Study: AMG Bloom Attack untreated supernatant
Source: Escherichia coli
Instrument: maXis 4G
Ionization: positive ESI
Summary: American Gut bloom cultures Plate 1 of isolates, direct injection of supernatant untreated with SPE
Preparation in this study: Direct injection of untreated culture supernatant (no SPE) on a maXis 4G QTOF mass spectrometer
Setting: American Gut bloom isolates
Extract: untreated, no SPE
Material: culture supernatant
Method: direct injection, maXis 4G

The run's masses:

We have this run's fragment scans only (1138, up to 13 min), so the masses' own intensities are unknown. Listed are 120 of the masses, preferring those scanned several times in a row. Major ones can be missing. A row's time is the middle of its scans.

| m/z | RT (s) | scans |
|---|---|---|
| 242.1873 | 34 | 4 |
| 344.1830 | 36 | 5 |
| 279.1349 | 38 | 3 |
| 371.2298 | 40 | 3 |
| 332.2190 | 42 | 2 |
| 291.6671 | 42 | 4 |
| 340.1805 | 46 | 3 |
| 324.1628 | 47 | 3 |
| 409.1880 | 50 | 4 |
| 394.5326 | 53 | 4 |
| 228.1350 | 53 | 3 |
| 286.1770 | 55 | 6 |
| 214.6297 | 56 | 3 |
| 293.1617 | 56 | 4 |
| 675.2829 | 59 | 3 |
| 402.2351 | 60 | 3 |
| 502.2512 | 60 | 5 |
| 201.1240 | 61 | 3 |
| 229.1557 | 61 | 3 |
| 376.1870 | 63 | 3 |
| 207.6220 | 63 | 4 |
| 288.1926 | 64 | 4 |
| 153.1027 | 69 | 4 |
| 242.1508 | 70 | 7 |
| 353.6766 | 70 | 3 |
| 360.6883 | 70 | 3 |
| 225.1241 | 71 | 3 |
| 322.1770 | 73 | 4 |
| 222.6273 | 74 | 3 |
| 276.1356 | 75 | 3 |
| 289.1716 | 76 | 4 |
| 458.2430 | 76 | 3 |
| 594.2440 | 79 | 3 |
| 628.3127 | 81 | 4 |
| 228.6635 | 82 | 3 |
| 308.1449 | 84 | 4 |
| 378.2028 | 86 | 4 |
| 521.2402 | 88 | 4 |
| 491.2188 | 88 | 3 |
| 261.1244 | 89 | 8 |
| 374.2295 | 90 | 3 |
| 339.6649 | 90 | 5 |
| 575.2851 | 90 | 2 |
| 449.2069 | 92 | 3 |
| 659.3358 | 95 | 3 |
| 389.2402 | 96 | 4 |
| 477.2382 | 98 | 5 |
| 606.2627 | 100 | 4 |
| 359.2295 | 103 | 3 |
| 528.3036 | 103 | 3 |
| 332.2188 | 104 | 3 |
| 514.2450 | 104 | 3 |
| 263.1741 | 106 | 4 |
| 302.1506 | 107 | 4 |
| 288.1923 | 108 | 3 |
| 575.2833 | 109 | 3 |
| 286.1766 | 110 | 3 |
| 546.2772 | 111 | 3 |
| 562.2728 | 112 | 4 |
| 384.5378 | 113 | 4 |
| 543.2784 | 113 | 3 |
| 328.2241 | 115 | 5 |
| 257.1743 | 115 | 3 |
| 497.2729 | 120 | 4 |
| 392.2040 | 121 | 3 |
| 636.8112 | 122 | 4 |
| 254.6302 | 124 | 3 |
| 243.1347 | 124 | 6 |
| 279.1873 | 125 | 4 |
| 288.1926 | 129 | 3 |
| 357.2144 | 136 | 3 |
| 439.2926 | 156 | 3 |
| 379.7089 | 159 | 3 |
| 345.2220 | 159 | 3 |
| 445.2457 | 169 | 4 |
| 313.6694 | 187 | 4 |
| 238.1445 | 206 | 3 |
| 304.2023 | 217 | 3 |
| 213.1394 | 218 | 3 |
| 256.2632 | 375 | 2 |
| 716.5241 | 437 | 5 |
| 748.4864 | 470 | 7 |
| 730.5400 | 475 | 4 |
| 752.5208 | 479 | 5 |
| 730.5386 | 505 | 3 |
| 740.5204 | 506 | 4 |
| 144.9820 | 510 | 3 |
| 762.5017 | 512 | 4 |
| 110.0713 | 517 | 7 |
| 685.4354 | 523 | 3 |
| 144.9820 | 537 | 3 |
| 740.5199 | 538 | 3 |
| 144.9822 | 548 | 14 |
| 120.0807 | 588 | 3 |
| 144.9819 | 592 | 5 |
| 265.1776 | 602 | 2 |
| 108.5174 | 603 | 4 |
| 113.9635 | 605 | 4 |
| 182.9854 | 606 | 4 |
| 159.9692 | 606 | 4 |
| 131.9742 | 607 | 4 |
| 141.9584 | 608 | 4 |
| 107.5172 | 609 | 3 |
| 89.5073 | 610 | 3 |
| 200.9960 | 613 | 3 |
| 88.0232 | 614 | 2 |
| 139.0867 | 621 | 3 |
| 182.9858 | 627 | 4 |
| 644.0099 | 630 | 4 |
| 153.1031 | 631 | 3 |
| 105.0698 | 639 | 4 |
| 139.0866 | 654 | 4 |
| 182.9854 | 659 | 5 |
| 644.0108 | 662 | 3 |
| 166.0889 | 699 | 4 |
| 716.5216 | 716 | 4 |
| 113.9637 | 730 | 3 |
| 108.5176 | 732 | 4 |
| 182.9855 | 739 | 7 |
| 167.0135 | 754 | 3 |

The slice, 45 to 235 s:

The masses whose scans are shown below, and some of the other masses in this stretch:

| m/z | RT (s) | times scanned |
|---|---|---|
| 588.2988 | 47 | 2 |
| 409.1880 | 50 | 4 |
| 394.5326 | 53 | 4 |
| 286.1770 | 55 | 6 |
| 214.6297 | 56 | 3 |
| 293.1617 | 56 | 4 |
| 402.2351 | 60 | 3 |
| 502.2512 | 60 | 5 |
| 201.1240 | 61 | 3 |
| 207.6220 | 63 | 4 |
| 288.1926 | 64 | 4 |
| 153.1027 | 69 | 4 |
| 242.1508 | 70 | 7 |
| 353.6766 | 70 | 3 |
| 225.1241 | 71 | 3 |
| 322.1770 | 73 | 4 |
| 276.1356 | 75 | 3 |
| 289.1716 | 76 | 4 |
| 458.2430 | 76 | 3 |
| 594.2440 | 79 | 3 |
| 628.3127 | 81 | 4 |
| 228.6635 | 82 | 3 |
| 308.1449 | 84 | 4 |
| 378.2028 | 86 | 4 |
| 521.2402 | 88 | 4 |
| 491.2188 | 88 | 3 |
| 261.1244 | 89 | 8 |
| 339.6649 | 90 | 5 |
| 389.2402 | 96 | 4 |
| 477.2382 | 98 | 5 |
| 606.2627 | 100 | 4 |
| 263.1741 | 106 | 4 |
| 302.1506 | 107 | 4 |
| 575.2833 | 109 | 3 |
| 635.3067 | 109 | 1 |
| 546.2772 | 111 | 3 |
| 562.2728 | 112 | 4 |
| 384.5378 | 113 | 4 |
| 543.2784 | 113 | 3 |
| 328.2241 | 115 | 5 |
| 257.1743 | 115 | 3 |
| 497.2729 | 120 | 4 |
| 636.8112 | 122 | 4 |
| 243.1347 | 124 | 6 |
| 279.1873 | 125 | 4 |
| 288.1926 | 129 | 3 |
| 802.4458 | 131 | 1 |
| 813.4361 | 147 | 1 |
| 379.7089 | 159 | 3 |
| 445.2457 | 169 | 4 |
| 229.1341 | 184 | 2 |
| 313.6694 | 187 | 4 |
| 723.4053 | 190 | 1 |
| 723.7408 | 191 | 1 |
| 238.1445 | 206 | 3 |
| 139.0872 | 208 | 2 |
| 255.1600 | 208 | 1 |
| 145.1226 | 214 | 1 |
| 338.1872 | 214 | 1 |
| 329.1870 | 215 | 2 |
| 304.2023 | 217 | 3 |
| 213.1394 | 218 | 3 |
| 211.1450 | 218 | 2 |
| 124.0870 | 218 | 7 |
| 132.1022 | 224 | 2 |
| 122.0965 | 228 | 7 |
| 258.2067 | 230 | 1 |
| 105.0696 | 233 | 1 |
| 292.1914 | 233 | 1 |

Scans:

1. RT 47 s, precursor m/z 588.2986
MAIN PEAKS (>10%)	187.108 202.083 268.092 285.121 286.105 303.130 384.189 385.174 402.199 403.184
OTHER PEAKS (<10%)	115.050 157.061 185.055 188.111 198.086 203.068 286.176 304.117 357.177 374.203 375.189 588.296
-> Ion C24H42N7O10+, likely [M+H]+ of C24H41N7O10; structure open. Confidence 0.89.
Assigned peaks: 115.050 = C4H7N2O2+; 157.061 = C6H9N2O3+; 185.055 = C7H9N2O4+; 187.108 = C8H15N2O3+; 268.092 = C11H14N3O5+; 402.199 = C16H28N5O7+; 588.296 = precursor

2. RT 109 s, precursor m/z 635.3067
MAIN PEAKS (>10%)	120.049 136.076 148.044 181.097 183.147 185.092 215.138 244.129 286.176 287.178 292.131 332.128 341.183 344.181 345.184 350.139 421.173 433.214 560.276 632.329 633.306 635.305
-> Precursor loses C2H5NO2 to 560.276. Fragments with one fitting formula: 136.076 C8H10NO+.

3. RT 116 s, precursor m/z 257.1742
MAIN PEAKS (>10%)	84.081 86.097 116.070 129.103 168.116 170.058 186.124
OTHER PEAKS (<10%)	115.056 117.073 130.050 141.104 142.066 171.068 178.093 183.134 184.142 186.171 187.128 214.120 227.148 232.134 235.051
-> Fragments with one fitting formula: 86.097 C5H12N+, 84.081 C5H10N+.

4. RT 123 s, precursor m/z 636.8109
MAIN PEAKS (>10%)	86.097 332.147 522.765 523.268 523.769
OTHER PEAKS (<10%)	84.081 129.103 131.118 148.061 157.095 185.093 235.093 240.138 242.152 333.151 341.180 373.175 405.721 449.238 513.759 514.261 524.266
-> Fragments with one fitting formula: 129.103 C6H13N2O+, 86.097 C5H12N+.

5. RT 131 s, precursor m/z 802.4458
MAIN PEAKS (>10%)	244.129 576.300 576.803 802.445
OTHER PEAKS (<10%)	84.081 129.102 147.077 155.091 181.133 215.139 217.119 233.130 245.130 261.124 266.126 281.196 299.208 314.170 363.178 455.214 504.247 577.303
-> Ion C38H60N9O10+, likely [M+H]+ of C38H59N9O10; structure open. A better scan would help confirm this. Confidence 0.80.
Assigned peaks: 84.081 = C5H10N+; 129.102 = C6H13N2O+; 147.077 = C5H11N2O3+; 181.133 = C10H17N2O+; 215.139 = C10H19N2O3+; 233.130 = C13H17N2O2+; 244.129 = C10H18N3O4+; 261.124 = C14H17N2O3+; 266.126 = C11H16N5O3+; 299.208 = C14H27N4O3+; 802.445 = precursor
Chance of each structure for C38H59N9O10 [M+H]+: CC(NC(=O)C(N)CCCCN)C(=O)NC(C(=O)N1CCCC1C(=O)NC(Cc1ccc(O)cc1)C(=O)N1CCCC1C(=O)NC(CCC(N)=O)C(=O)O)C(C)C (0.40); other (0.60)

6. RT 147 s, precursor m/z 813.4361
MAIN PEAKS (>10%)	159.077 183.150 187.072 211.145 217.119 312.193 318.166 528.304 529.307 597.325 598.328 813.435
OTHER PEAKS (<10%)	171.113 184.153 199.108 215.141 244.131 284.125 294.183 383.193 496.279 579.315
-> Ion C36H61N8O13+, likely [M+H]+ of C36H60N8O13; structure open. Confidence 0.93.
Assigned peaks: 159.077 = C6H11N2O3+; 171.113 = C8H15N2O2+; 183.150 = C10H19N2O+; 199.108 = C9H15N2O3+; 211.145 = C11H19N2O2+; 215.141 = C10H19N2O3+; 813.435 = precursor

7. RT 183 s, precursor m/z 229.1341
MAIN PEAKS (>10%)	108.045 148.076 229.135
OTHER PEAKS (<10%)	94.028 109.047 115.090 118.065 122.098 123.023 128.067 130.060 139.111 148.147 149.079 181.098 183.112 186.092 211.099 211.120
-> Ion C14H17N2O+, likely [M+H]+ of C14H16N2O; structure open. Confidence 0.97.
Assigned peaks: 108.045 = C6H6NO+; 148.076 = C9H10NO+; 229.135 = precursor

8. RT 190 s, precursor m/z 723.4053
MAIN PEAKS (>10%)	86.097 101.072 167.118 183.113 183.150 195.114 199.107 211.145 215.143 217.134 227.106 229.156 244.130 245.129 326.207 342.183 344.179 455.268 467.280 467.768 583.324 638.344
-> Fragments with one fitting formula: 101.072 C4H9N2O+, 86.097 C5H12N+.

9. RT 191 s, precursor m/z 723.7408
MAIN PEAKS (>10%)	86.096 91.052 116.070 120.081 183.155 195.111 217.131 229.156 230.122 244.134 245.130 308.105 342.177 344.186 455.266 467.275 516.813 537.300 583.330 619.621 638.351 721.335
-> Fragments with one fitting formula: 120.081 C8H10N+, 116.070 C5H10NO2+, 86.096 C5H12N+.

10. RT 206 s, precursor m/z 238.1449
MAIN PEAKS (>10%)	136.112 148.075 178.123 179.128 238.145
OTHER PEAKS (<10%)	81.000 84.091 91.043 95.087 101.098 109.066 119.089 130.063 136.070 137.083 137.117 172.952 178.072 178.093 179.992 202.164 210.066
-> Ion C13H20NO3+, likely [M+H]+ of C13H19NO3; structure open. Confidence 0.76.
Assigned peaks: 136.112 = C9H14N+; 148.075 = C9H10NO+; 178.123 = C11H16NO+; 238.145 = precursor

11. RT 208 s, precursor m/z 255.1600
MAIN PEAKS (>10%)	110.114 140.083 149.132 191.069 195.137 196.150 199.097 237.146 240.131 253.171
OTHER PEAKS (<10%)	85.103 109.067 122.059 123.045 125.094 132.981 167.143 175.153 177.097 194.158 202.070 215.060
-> Tentative composition C14H23O4+.

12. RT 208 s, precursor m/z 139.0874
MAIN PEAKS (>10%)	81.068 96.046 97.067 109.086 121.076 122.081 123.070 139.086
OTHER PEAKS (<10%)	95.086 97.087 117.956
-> Ion C7H11N2O+, likely [M+H]+ of C7H10N2O; structure open.

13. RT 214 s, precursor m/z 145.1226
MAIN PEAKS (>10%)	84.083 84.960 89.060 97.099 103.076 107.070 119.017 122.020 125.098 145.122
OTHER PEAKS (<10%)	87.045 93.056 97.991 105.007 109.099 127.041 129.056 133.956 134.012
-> The ion is C8H17O2+. A better scan would help confirm this.

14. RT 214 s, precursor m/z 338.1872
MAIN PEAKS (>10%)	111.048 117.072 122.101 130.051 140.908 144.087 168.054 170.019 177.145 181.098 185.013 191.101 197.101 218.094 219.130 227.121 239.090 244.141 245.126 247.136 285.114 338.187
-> Tentative composition C20H24N3O2+. A better scan would help confirm this.

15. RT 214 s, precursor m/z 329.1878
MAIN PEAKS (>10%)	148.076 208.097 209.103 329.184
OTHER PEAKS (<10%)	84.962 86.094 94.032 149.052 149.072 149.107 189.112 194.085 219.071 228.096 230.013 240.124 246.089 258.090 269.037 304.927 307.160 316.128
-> Ion C19H25N2O3+, likely [M+H]+ of C19H24N2O3; structure open. A better scan would help confirm this. Confidence 0.78.
Assigned peaks: 148.076 = C9H10NO+; 208.097 = C11H14NO3+; 329.184 = precursor

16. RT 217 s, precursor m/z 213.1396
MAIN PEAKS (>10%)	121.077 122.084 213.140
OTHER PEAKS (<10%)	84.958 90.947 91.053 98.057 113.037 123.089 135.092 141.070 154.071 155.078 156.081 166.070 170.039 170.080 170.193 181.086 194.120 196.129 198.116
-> Ion C14H17N2+, likely [M+H]+ of C14H16N2; structure open. A better scan would help confirm this. Confidence 0.91.
Assigned peaks: 121.077 = C7H9N2+; 122.084 = C7H10N2+•; 213.140 = precursor

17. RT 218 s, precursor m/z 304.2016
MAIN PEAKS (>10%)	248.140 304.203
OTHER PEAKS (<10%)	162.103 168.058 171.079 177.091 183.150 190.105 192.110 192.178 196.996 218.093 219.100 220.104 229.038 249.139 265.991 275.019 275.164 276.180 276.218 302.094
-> Ion C17H26N3O2+, likely [M+H]+ of C17H25N3O2; structure open. A better scan would help confirm this. Confidence 0.75.
Assigned peaks: 162.103 = C9H12N3+; 177.091 = C11H13O2+; 183.150 = C10H19N2O+; 218.093 = C11H12N3O2+; 219.100 = C11H13N3O2+•; 248.140 = C13H18N3O2+; 275.164 = C15H21N3O2+•; 304.203 = precursor

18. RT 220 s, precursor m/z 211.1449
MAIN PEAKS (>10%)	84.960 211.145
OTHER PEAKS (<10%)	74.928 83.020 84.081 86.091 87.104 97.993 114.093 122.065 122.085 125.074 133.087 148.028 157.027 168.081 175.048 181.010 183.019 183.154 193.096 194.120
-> Tentative composition C11H19N2O2+.

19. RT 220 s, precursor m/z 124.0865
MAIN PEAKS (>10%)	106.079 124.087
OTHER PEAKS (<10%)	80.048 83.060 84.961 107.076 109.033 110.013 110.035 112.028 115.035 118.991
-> Tentative composition C6H10N3+. A better scan would help confirm this.

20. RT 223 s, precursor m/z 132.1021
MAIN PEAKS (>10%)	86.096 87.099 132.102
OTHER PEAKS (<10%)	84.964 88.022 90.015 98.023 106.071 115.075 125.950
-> Tentatively Leucine, CC(C)CC(N)C(=O)O or a related isomer (C6H13NO2, [M+H]+). A better scan would help confirm this. Confidence 0.56.
Assigned peaks: 86.096 = C5H12N+; 132.102 = precursor

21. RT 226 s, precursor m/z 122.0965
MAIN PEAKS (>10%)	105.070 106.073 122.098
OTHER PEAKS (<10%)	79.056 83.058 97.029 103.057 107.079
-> The ion is C8H12N+. A better scan would help confirm this. Confidence 0.98.
Assigned peaks: 105.070 = C8H9+; 122.098 = precursor

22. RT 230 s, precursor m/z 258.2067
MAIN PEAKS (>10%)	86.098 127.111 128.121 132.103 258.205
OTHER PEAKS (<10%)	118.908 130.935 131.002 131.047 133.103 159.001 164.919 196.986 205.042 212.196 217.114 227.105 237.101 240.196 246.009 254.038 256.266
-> Tentatively Leu-C8:0, CCCCCCCC(=O)NC(CC(C)C)C(=O)O or a related isomer (C14H27NO3, [M+H]+). A better scan would help confirm this. Confidence 0.54.
Assigned peaks: 127.111 = C8H15O+; 132.103 = C6H14NO2+; 240.196 = C14H26NO2+; 258.205 = precursor
Chance of each structure for C14H27NO3 [M+H]+: Leu-C8:0, CCCCCCCC(=O)NC(CC(C)C)C(=O)O (0.28); other (0.72)

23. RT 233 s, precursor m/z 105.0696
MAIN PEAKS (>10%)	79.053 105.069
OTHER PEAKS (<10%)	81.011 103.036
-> The ion is C8H9+. A better scan would help confirm this.

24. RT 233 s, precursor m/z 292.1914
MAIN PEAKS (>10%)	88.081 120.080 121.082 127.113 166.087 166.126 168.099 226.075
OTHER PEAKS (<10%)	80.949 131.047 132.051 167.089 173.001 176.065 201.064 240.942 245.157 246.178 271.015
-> Likely Phe-C8:0, CCCCCCCC(=O)NC(Cc1ccccc1)C(=O)O or a close isomer (C17H25NO3, [M+H]+). A better scan would help confirm this. Confidence 0.75.
Assigned peaks: 120.080 = C8H10N+; 166.087 = C9H12NO2+
Chance of each structure for C17H25NO3 [M+H]+: Phe-C8:0, CCCCCCCC(=O)NC(Cc1ccccc1)C(=O)O (0.47); other (0.53)

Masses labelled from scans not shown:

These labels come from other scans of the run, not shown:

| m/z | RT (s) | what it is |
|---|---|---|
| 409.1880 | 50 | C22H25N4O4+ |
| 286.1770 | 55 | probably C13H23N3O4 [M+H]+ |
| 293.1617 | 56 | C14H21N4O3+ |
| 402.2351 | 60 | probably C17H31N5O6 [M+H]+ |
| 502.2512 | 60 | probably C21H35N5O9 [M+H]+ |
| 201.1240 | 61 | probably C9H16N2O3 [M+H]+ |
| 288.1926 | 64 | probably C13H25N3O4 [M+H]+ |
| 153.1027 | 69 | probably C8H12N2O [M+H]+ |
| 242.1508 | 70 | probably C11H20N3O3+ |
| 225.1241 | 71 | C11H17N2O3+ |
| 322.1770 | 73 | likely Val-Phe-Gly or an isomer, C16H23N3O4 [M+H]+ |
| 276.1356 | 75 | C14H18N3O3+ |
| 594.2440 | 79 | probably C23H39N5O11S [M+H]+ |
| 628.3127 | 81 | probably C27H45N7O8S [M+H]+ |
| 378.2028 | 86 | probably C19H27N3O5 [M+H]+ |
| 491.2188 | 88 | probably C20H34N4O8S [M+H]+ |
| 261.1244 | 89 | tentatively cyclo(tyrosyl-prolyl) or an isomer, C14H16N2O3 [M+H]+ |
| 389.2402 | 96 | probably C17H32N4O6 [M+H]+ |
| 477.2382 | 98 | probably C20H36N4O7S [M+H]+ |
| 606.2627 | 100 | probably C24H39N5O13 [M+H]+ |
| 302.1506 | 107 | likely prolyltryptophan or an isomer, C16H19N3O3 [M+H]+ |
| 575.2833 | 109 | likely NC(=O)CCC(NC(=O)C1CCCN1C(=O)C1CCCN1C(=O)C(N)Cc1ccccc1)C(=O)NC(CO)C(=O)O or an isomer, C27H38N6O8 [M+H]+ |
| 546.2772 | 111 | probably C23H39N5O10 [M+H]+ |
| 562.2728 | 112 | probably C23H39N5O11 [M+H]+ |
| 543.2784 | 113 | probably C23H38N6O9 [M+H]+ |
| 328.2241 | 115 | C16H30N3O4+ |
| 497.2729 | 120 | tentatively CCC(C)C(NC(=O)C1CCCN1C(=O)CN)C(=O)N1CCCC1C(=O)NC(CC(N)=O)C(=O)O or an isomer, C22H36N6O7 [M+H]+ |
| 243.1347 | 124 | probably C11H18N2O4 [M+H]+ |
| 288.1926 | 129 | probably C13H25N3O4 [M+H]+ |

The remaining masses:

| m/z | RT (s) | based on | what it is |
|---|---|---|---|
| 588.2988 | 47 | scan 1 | probably C24H41N7O10 [M+H]+ |
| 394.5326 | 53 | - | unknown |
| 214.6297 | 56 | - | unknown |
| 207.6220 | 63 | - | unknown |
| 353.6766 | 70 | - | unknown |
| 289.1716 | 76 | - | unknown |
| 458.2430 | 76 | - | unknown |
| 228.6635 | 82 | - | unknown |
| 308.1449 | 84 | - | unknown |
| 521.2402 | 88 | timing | probably [2M+H]+ of the molecule that gives 261.1244 (tentatively cyclo(tyrosyl-prolyl) or an isomer) |
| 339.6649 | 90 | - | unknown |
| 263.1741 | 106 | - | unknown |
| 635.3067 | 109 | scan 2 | unknown |
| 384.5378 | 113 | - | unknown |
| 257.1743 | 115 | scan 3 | unknown |
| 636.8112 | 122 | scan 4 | unknown |
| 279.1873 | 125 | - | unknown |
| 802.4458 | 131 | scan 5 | probably C38H59N9O10 [M+H]+ |
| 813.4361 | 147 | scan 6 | probably C36H60N8O13 [M+H]+ |
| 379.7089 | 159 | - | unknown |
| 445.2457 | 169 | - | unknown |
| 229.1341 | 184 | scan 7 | probably C14H16N2O [M+H]+ |
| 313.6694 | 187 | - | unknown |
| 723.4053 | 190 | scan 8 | unknown |
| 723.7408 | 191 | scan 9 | unknown |
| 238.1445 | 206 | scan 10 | probably C13H19NO3 [M+H]+ |
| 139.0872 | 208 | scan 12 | probably C7H10N2O [M+H]+ |
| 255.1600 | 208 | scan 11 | tentatively C14H23O4+ |
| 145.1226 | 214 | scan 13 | probably C8H17O2+ |
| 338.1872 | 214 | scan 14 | tentatively C20H24N3O2+ |
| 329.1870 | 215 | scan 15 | probably C19H24N2O3 [M+H]+ |
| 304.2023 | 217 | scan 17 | probably C17H25N3O2 [M+H]+ |
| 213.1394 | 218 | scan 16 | probably C14H16N2 [M+H]+ |
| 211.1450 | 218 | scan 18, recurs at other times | tentatively C11H19N2O2+ (perhaps background, or a peak's tail) |
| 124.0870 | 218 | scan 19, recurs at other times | tentatively C6H10N3+ (perhaps background, or a peak's tail) |
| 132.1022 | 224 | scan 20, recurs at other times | tentatively Leucine or an isomer, C6H13NO2 [M+H]+ (perhaps background, or a peak's tail) |
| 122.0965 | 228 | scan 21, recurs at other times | probably C8H12N+ (perhaps background, or a peak's tail) |
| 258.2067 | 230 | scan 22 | tentatively Leu-C8:0 or an isomer, C14H27NO3 [M+H]+ |
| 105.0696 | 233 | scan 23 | probably C8H9+ |
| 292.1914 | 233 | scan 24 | likely Phe-C8:0 or an isomer, C17H25NO3 [M+H]+ |

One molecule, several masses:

- At 89 s, 2 masses probably come from one molecule, tentatively cyclo(tyrosyl-prolyl) or an isomer (C14H16N2O3): 261.1244 [M+H]+ and 521.2402 [2M+H]+.